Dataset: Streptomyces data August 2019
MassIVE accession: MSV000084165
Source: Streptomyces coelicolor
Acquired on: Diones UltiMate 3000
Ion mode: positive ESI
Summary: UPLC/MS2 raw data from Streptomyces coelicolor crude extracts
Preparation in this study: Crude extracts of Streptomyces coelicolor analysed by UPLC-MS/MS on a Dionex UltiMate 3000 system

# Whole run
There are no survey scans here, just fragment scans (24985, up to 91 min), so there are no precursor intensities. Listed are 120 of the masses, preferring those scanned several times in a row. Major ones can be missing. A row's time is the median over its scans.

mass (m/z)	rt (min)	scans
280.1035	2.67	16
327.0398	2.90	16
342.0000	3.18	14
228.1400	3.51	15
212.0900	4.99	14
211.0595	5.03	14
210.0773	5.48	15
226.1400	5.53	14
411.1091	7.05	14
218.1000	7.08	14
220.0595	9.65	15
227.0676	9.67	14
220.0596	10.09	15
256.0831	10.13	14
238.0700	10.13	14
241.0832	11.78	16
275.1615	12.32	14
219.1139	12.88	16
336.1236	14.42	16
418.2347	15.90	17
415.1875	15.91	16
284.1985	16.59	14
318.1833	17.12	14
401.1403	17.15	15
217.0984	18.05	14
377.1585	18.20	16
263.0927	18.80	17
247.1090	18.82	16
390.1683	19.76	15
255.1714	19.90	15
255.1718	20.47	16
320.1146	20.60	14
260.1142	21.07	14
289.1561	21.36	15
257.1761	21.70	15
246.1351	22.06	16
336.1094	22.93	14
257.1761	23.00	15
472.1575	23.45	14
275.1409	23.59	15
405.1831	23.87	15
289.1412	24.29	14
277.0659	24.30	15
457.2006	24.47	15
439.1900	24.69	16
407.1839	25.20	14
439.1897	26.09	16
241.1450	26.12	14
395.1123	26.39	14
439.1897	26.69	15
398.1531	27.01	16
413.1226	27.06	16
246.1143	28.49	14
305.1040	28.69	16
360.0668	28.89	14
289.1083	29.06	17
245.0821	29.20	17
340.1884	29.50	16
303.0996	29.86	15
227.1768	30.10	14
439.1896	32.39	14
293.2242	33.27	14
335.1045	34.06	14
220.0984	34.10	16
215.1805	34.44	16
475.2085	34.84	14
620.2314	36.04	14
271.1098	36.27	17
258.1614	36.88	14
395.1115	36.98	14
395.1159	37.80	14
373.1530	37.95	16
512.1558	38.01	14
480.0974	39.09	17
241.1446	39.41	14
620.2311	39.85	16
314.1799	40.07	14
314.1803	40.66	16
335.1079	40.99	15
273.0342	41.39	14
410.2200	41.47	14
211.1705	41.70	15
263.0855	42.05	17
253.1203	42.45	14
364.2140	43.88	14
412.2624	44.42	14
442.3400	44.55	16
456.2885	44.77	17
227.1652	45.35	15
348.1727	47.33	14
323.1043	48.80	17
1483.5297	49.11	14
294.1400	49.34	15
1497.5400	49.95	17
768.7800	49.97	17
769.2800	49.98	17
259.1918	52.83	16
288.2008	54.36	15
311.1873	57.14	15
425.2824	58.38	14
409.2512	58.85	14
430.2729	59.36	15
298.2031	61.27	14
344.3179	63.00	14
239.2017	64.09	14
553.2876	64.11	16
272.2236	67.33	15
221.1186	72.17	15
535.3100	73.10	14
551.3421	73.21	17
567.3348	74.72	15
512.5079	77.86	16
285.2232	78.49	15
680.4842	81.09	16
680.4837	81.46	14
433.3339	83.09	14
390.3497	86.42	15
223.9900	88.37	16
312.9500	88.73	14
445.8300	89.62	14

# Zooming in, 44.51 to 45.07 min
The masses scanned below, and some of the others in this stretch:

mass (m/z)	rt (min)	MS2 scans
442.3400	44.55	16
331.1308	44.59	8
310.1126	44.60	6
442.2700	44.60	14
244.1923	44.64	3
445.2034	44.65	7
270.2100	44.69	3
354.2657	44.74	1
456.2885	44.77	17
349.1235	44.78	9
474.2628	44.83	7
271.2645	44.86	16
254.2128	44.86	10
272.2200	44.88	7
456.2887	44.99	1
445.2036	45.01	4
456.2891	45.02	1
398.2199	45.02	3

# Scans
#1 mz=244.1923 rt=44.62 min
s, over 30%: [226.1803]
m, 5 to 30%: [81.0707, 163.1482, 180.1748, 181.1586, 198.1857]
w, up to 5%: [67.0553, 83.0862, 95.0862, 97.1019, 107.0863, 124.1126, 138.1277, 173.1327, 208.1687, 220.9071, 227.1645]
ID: Ion C13H26NO3+, likely [M+H]+ of C13H25NO3; structure open. Likely class: Fatty Acyls.
Possible structures for C13H25NO3 [M+H]+ (probability):
- 13-amino-13-oxotridecanoic acid, NC(=O)CCCCCCCCCCCC(=O)O (in silico) 21%
- not listed 79%
Fragment ions:
- 81.0707 C6H9+
- 83.0862 C6H11+
- 95.0862 C7H11+
- 97.1019 C7H13+
- 107.0863 C8H11+
- 163.1482 C12H19+
- 173.1327 C13H17+
- 180.1748 C12H22N+ (loss of CH2O2 + H2O)
- 181.1586 C12H21O+ (loss of CH5NO2)
- 198.1857 C12H24NO+ (loss of CH2O2)
- 226.1803 C13H24NO2+ (loss of H2O)

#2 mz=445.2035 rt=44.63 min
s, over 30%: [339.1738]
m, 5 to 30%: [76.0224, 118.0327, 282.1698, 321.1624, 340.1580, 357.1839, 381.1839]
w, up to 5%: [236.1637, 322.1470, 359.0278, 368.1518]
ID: Tentative composition C20H33N2O7S+.
Fragment ions:
- 76.0224 C2H6NS+
- 118.0327 C4H8NOS+
- 282.1698 C15H24NO4+
- 321.1624 C17H25N2O2S+
- 339.1738 C17H27N2O3S+
- 340.1580 C17H26NO4S+
- 381.1839 C19H29N2O4S+ (loss of CH2O2 + H2O)

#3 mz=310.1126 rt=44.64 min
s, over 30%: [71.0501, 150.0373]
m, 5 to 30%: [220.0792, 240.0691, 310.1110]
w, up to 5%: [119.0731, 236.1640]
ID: Tentative composition C15H20NO4S+.
Fragment ions:
- 71.0501 C4H7O+
- 150.0373 C8H8NS+
- 220.0792 C12H14NOS+ (loss of C3H6O3)
- 240.0691 C11H14NO3S+ (loss of C4H6O)
- 310.1110 C15H20NO4S+ precursor

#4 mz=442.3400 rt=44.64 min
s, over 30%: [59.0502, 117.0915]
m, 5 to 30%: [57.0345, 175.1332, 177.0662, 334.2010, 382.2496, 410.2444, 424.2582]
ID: Likely PPG (7), CC(O)COC(C)COC(C)COC(C)COC(C)COC(C)COC(C)CO (C21H44O8, [M+NH4]+). Likely class: Organooxygen compounds.
Possible structures for C21H44O8 [M+NH4]+ (probability):
- PPG (7), CC(O)COC(C)COC(C)COC(C)COC(C)COC(C)COC(C)CO 84%
- not listed 16%
Fragment ions:
- 57.0345 C3H5O+
- 59.0502 C3H7O+
- 117.0915 C6H13O2+
- 175.1332 C9H19O3+

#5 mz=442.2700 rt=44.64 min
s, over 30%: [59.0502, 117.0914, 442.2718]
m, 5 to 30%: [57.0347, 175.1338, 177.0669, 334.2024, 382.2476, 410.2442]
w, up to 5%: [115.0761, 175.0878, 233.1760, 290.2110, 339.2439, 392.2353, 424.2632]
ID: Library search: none. Formula candidates: C23H37N3NaO4+ 0.09; C25H36N3O4+ 0.09. Losses from the precursor: CH4O to 410.2442, C2H4O2 to 382.2476. Fragments with one fitting formula: 117.0914 C6H13O2+, 59.0502 C3H7O+.

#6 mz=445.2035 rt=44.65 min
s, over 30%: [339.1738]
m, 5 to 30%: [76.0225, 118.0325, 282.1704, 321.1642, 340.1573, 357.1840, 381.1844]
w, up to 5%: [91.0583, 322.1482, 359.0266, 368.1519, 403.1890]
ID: Tentative composition C20H33N2O7S+.
Fragment ions:
- 76.0225 C2H6NS+
- 118.0325 C4H8NOS+
- 282.1704 C15H24NO4+
- 321.1642 C17H25N2O2S+
- 339.1738 C17H27N2O3S+
- 340.1573 C17H26NO4S+
- 357.1840 C17H29N2O4S+ (loss of C3H4O3)
- 381.1844 C19H29N2O4S+ (loss of CH2O2 + H2O)
- 403.1890 C18H31N2O6S+ (loss of C2H2O)

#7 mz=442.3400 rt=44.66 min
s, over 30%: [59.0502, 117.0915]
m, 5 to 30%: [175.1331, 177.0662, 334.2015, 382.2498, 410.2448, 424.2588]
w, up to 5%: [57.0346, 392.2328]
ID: Likely PPG (7), CC(O)COC(C)COC(C)COC(C)COC(C)COC(C)COC(C)CO (C21H44O8, [M+NH4]+). Likely class: Organooxygen compounds. This scan alone may not settle the call.
Possible structures for C21H44O8 [M+NH4]+ (probability):
- PPG (7), CC(O)COC(C)COC(C)COC(C)COC(C)COC(C)COC(C)CO 81%
- not listed 19%
Fragment ions:
- 57.0346 C3H5O+
- 59.0502 C3H7O+
- 117.0915 C6H13O2+
- 175.1331 C9H19O3+

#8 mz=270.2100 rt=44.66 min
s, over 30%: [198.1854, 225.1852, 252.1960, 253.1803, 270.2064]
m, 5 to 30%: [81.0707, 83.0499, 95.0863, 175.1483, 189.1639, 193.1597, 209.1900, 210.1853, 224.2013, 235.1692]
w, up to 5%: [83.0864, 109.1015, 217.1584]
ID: Tentative composition C15H28NO3+.
Fragment ions:
- 81.0707 C6H9+
- 83.0499 C5H7O+
- 83.0864 C6H11+
- 95.0863 C7H11+
- 109.1015 C8H13+
- 175.1483 C13H19+
- 189.1639 C14H21+
- 193.1597 C13H21O+ (loss of C2H7NO2)
- 198.1854 C12H24NO+ (loss of C3H4O2)
- 209.1900 C14H25O+ (loss of CH3NO2)
- 210.1853 C13H24NO+ (loss of C2H4O2)
- 217.1584 C15H21O+ (loss of 2 H2O + NH3)
- 224.2013 C14H26NO+ (loss of CH2O2)
- 225.1852 C14H25O2+ (loss of CH3NO)
- 235.1692 C15H23O2+ (loss of H2O + NH3)
- 252.1960 C15H26NO2+ (loss of H2O)
- 253.1803 C15H25O3+ (loss of NH3)
- 270.2064 C15H28NO3+ precursor

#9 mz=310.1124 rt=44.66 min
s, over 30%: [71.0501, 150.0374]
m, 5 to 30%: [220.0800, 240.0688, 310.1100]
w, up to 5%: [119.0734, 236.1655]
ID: Tentative composition C15H20NO4S+.
Fragment ions:
- 71.0501 C4H7O+
- 150.0374 C8H8NS+
- 220.0800 C12H14NOS+ (loss of C3H6O3)
- 240.0688 C11H14NO3S+ (loss of C4H6O)
- 310.1100 C15H20NO4S+ precursor

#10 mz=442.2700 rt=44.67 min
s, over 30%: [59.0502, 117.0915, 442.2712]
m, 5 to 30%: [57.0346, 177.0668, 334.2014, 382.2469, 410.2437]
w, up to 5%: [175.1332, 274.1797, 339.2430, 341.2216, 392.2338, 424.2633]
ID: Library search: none. No formula scored well. Losses from the precursor: CH4O to 410.2437, C2H4O2 to 382.2469. Fragments with one fitting formula: 117.0915 C6H13O2+, 59.0502 C3H7O+, 57.0346 C3H5O+.

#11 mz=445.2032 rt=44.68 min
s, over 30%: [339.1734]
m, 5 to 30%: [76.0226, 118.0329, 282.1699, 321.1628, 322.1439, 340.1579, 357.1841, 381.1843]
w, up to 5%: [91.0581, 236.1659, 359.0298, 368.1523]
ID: Tentative composition C20H33N2O7S+.
Fragment ions:
- 76.0226 C2H6NS+
- 118.0329 C4H8NOS+
- 282.1699 C15H24NO4+
- 321.1628 C17H25N2O2S+
- 339.1734 C17H27N2O3S+
- 340.1579 C17H26NO4S+
- 357.1841 C17H29N2O4S+ (loss of C3H4O3)
- 368.1523 C18H26NO5S+ (loss of C2H7NO2)
- 381.1843 C19H29N2O4S+ (loss of CH2O2 + H2O)

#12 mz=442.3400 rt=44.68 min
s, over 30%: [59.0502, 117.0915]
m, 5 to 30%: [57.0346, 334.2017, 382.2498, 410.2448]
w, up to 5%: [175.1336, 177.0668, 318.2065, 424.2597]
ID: Likely PPG (7), CC(O)COC(C)COC(C)COC(C)COC(C)COC(C)COC(C)CO (C21H44O8, [M+NH4]+).
Possible structures for C21H44O8 [M+NH4]+ (probability):
- PPG (7), CC(O)COC(C)COC(C)COC(C)COC(C)COC(C)COC(C)CO 78%
- not listed 22%
Fragment ions:
- 57.0346 C3H5O+
- 59.0502 C3H7O+
- 117.0915 C6H13O2+
- 175.1336 C9H19O3+

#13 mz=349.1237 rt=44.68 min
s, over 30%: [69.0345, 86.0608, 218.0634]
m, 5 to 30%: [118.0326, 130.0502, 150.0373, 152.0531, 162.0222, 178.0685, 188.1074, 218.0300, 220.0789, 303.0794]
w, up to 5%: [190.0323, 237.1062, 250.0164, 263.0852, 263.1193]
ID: Ion C17H21N2O4S+, likely [M+H]+ of C17H20N2O4S; structure open.
Fragment ions:
- 69.0345 C4H5O+
- 86.0608 C4H8NO+
- 118.0326 C4H8NOS+
- 130.0502 C5H8NO3+
- 150.0373 C8H8NS+
- 152.0531 C8H10NS+
- 162.0222 C5H8NO3S+
- 178.0685 C10H12NS+
- 188.1074 C12H14NO+
- 218.0634 C12H12NOS+
- 220.0789 C12H14NOS+
- 237.1062 C12H17N2OS+
- 250.0164 C11H8NO4S+ (loss of C6H13N)
- 303.0794 C15H15N2O3S+ (loss of C2H6O)

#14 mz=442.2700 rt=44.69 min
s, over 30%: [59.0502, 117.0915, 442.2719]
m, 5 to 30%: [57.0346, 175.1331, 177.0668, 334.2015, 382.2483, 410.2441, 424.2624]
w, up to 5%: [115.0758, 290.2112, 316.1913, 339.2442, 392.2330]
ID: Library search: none. Formula candidates: C25H36N3O4+ 0.17. Losses from the precursor: CH4O to 410.2441, C2H4O2 to 382.2483. Fragments with one fitting formula: 117.0915 C6H13O2+, 59.0502 C3H7O+, 57.0346 C3H5O+.

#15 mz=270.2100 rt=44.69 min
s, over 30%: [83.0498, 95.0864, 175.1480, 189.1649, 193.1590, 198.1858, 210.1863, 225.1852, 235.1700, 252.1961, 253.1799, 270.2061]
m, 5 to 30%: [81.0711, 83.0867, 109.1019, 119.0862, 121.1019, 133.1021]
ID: Tentative composition C15H28NO3+.
Fragment ions:
- 83.0498 C5H7O+
- 83.0867 C6H11+
- 95.0864 C7H11+
- 109.1019 C8H13+
- 119.0862 C9H11+
- 121.1019 C9H13+
- 133.1021 C10H13+
- 175.1480 C13H19+
- 189.1649 C14H21+
- 193.1590 C13H21O+ (loss of C2H7NO2)
- 198.1858 C12H24NO+ (loss of C3H4O2)
- 210.1863 C13H24NO+ (loss of C2H4O2)
- 225.1852 C14H25O2+ (loss of CH3NO)
- 235.1700 C15H23O2+ (loss of H2O + NH3)
- 252.1961 C15H26NO2+ (loss of H2O)
- 253.1799 C15H25O3+ (loss of NH3)
- 270.2061 C15H28NO3+ precursor

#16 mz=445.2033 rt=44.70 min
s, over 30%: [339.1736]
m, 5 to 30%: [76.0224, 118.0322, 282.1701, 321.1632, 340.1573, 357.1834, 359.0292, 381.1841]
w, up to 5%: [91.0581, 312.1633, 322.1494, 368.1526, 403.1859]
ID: Tentative composition C20H33N2O7S+.
Fragment ions:
- 76.0224 C2H6NS+
- 118.0322 C4H8NOS+
- 282.1701 C15H24NO4+
- 321.1632 C17H25N2O2S+
- 339.1736 C17H27N2O3S+
- 381.1841 C19H29N2O4S+ (loss of CH2O2 + H2O)

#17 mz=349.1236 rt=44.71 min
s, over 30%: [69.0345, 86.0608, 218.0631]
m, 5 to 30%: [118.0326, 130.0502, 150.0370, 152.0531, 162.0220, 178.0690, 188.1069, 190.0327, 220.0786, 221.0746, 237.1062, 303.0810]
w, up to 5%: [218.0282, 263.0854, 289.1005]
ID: Ion C17H21N2O4S+, likely [M+H]+ of C17H20N2O4S; structure open.
Fragment ions:
- 69.0345 C4H5O+
- 86.0608 C4H8NO+
- 118.0326 C4H8NOS+
- 130.0502 C5H8NO3+
- 150.0370 C8H8NS+
- 152.0531 C8H10NS+
- 162.0220 C5H8NO3S+
- 178.0690 C10H12NS+
- 188.1069 C12H14NO+
- 190.0327 C10H8NOS+
- 218.0631 C12H12NOS+
- 220.0786 C12H14NOS+
- 221.0746 C11H13N2OS+
- 237.1062 C12H17N2OS+
- 303.0810 C15H15N2O3S+ (loss of C2H6O)

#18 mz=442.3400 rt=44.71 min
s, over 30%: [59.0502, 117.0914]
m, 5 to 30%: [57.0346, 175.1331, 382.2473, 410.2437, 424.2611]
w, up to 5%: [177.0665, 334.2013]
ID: Likely PPG (7), CC(O)COC(C)COC(C)COC(C)COC(C)COC(C)COC(C)CO (C21H44O8, [M+NH4]+).
Possible structures for C21H44O8 [M+NH4]+ (probability):
- PPG (7), CC(O)COC(C)COC(C)COC(C)COC(C)COC(C)COC(C)CO 77%
- not listed 23%
Fragment ions:
- 57.0346 C3H5O+
- 59.0502 C3H7O+
- 117.0914 C6H13O2+
- 175.1331 C9H19O3+

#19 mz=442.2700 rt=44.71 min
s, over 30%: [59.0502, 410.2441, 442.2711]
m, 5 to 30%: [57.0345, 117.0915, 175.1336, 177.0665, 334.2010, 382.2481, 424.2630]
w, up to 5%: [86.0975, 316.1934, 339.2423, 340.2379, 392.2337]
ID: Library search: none. Formula candidates: C25H36N3O4+ 0.19. Losses from the precursor: CH4O to 410.2441, C2H4O2 to 382.2481. Fragments with one fitting formula: 117.0915 C6H13O2+, 59.0502 C3H7O+, 57.0345 C3H5O+.

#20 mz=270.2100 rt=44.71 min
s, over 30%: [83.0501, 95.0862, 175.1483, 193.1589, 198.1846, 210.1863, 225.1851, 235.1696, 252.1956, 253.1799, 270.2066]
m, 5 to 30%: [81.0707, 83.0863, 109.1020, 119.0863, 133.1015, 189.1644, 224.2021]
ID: Tentative composition C15H28NO3+.
Fragment ions:
- 81.0707 C6H9+
- 83.0501 C5H7O+
- 83.0863 C6H11+
- 95.0862 C7H11+
- 109.1020 C8H13+
- 119.0863 C9H11+
- 133.1015 C10H13+
- 175.1483 C13H19+
- 189.1644 C14H21+
- 193.1589 C13H21O+ (loss of C2H7NO2)
- 210.1863 C13H24NO+ (loss of C2H4O2)
- 224.2021 C14H26NO+ (loss of CH2O2)
- 225.1851 C14H25O2+ (loss of CH3NO)
- 235.1696 C15H23O2+ (loss of H2O + NH3)
- 252.1956 C15H26NO2+ (loss of H2O)
- 253.1799 C15H25O3+ (loss of NH3)
- 270.2066 C15H28NO3+ precursor

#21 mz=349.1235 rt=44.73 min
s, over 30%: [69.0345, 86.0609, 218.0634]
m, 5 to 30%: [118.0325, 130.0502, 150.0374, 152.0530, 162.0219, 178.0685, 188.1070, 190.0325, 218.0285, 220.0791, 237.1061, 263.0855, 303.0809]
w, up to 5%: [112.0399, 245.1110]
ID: Ion C17H21N2O4S+, likely [M+H]+ of C17H20N2O4S; structure open.
Fragment ions:
- 69.0345 C4H5O+
- 86.0609 C4H8NO+
- 118.0325 C4H8NOS+
- 130.0502 C5H8NO3+
- 150.0374 C8H8NS+
- 152.0530 C8H10NS+
- 162.0219 C5H8NO3S+
- 178.0685 C10H12NS+
- 188.1070 C12H14NO+
- 190.0325 C10H8NOS+
- 218.0285 C11H8NO2S+
- 218.0634 C12H12NOS+
- 220.0791 C12H14NOS+
- 237.1061 C12H17N2OS+
- 263.0855 C13H15N2O2S+ (loss of C4H6O2)
- 303.0809 C15H15N2O3S+ (loss of C2H6O)

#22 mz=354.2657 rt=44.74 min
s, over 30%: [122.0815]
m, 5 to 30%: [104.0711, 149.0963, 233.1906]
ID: Ion formula C20H36NO4+; adduct and structure open.
Fragment ions:
- 104.0711 C4H10NO2+
- 122.0815 C4H12NO3+
- 149.0963 C10H13O+
- 233.1906 C16H25O+

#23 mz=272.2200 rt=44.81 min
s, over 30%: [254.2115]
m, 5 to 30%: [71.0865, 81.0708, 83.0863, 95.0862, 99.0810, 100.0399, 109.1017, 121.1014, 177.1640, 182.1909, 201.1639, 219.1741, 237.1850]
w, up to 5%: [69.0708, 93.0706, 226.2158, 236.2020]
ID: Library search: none. No formula scored well. Fragments with one fitting formula: 71.0865 C5H11+.

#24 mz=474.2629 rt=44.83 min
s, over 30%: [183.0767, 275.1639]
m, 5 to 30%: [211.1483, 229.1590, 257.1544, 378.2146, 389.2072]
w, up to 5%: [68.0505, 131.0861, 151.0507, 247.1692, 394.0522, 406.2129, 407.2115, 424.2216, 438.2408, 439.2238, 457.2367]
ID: Tentative composition C25H36N3O6+.
Fragment ions:
- 183.0767 C8H11N2O3+
- 211.1483 C16H19+
- 229.1590 C16H21O+
- 257.1544 C17H21O2+
- 275.1639 C17H23O3+
- 389.2072 C21H29N2O5+ (loss of C4H7NO)

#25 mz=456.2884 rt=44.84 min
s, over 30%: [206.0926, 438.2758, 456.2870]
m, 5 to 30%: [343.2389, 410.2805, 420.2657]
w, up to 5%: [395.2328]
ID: Best formula C26H37N3O4 as [M+H]+; not identified further.
Fragment ions:
- 206.0926 C10H12N3O2+
- 343.2389 C21H31N2O2+
- 395.2328 C24H31N2O3+ (loss of C2H7NO)
- 410.2805 C25H36N3O2+ (loss of CH2O2)
- 420.2657 C26H34N3O2+ (loss of 2 H2O)
- 438.2758 C26H36N3O3+ (loss of H2O)
- 456.2870 C26H38N3O4+ precursor

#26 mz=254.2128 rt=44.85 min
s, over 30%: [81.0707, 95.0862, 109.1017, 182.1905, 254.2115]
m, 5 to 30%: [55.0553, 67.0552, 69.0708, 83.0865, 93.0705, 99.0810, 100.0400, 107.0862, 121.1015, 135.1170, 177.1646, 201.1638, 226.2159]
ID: Ion formula C15H28NO2+; adduct and structure open.
Fragment ions:
- 55.0553 C4H7+
- 67.0552 C5H7+
- 69.0708 C5H9+
- 81.0707 C6H9+
- 83.0865 C6H11+
- 93.0705 C7H9+
- 95.0862 C7H11+
- 99.0810 C6H11O+
- 100.0400 C4H6NO2+
- 107.0862 C8H11+
- 109.1017 C8H13+
- 121.1015 C9H13+
- 135.1170 C10H15+
- 177.1646 C13H21+ (loss of C2H7NO2)
- 182.1905 C12H24N+ (loss of C3H4O2)
- 201.1638 C15H21+ (loss of 2 H2O + NH3)
- 226.2159 C14H28NO+ (loss of CO)
- 254.2115 C15H28NO2+ precursor

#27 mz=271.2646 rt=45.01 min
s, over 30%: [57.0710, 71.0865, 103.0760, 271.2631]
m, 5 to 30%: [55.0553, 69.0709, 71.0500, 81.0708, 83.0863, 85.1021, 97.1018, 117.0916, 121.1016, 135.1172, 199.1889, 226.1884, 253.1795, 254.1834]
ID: Ion C17H35O2+, likely [M+H]+ of C17H34O2; structure open. Likely class: Fatty Acyls.
Possible structures for C17H34O2 [M+H]+ (probability):
- Methyl hexadecanoate, CCCCCCCCCCCCCCCC(=O)OC 37%
- not listed 63%
Fragment ions:
- 55.0553 C4H7+
- 57.0710 C4H9+
- 69.0709 C5H9+
- 71.0500 C4H7O+
- 71.0865 C5H11+
- 81.0708 C6H9+
- 83.0863 C6H11+
- 85.1021 C6H13+
- 97.1018 C7H13+
- 103.0760 C5H11O2+
- 117.0916 C6H13O2+
- 121.1016 C9H13+
- 135.1172 C10H15+
- 271.2631 C17H35O2+ precursor

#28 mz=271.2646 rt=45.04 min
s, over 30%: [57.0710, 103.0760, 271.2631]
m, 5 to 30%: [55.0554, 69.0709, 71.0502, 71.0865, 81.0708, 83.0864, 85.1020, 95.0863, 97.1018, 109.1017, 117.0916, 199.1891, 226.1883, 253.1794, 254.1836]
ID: Ion C17H35O2+, likely [M+H]+ of C17H34O2; structure open. Likely class: Fatty Acyls.
Possible structures for C17H34O2 [M+H]+ (probability):
- Methyl hexadecanoate, CCCCCCCCCCCCCCCC(=O)OC 37%
- not listed 63%
Fragment ions:
- 57.0710 C4H9+
- 69.0709 C5H9+
- 71.0502 C4H7O+
- 71.0865 C5H11+
- 81.0708 C6H9+
- 83.0864 C6H11+
- 85.1020 C6H13+
- 95.0863 C7H11+
- 97.1018 C7H13+
- 103.0760 C5H11O2+
- 109.1017 C8H13+
- 117.0916 C6H13O2+
- 271.2631 C17H35O2+ precursor

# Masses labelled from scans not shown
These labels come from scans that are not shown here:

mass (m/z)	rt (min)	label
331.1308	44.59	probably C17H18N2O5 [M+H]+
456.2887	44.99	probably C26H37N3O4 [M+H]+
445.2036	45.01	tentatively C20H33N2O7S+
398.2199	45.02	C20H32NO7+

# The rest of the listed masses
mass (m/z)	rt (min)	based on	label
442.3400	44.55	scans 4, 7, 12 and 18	likely PPG (7), C21H44O8 [M+NH4]+, usually a lab contaminant
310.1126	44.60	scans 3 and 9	tentatively C15H20NO4S+
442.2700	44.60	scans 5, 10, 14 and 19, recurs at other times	not assigned (perhaps background, or a peak's tail)
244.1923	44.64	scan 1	probably C13H25NO3 [M+H]+
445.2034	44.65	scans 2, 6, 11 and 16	tentatively C20H33N2O7S+
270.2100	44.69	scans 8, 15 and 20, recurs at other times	tentatively C15H28NO3+ (perhaps background, or a peak's tail)
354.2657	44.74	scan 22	C20H36NO4+
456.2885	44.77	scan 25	probably C26H37N3O4 [M+H]+
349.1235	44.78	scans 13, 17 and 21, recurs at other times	probably C17H20N2O4S [M+H]+ (perhaps background, or a peak's tail)
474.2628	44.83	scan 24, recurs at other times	tentatively C25H36N3O6+ (perhaps background, or a peak's tail)
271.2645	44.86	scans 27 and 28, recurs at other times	probably C17H34O2 [M+H]+ (perhaps background, or a peak's tail)
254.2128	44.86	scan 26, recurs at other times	C15H28NO2+ (perhaps background, or a peak's tail)
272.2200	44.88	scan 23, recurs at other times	not assigned (perhaps background, or a peak's tail)
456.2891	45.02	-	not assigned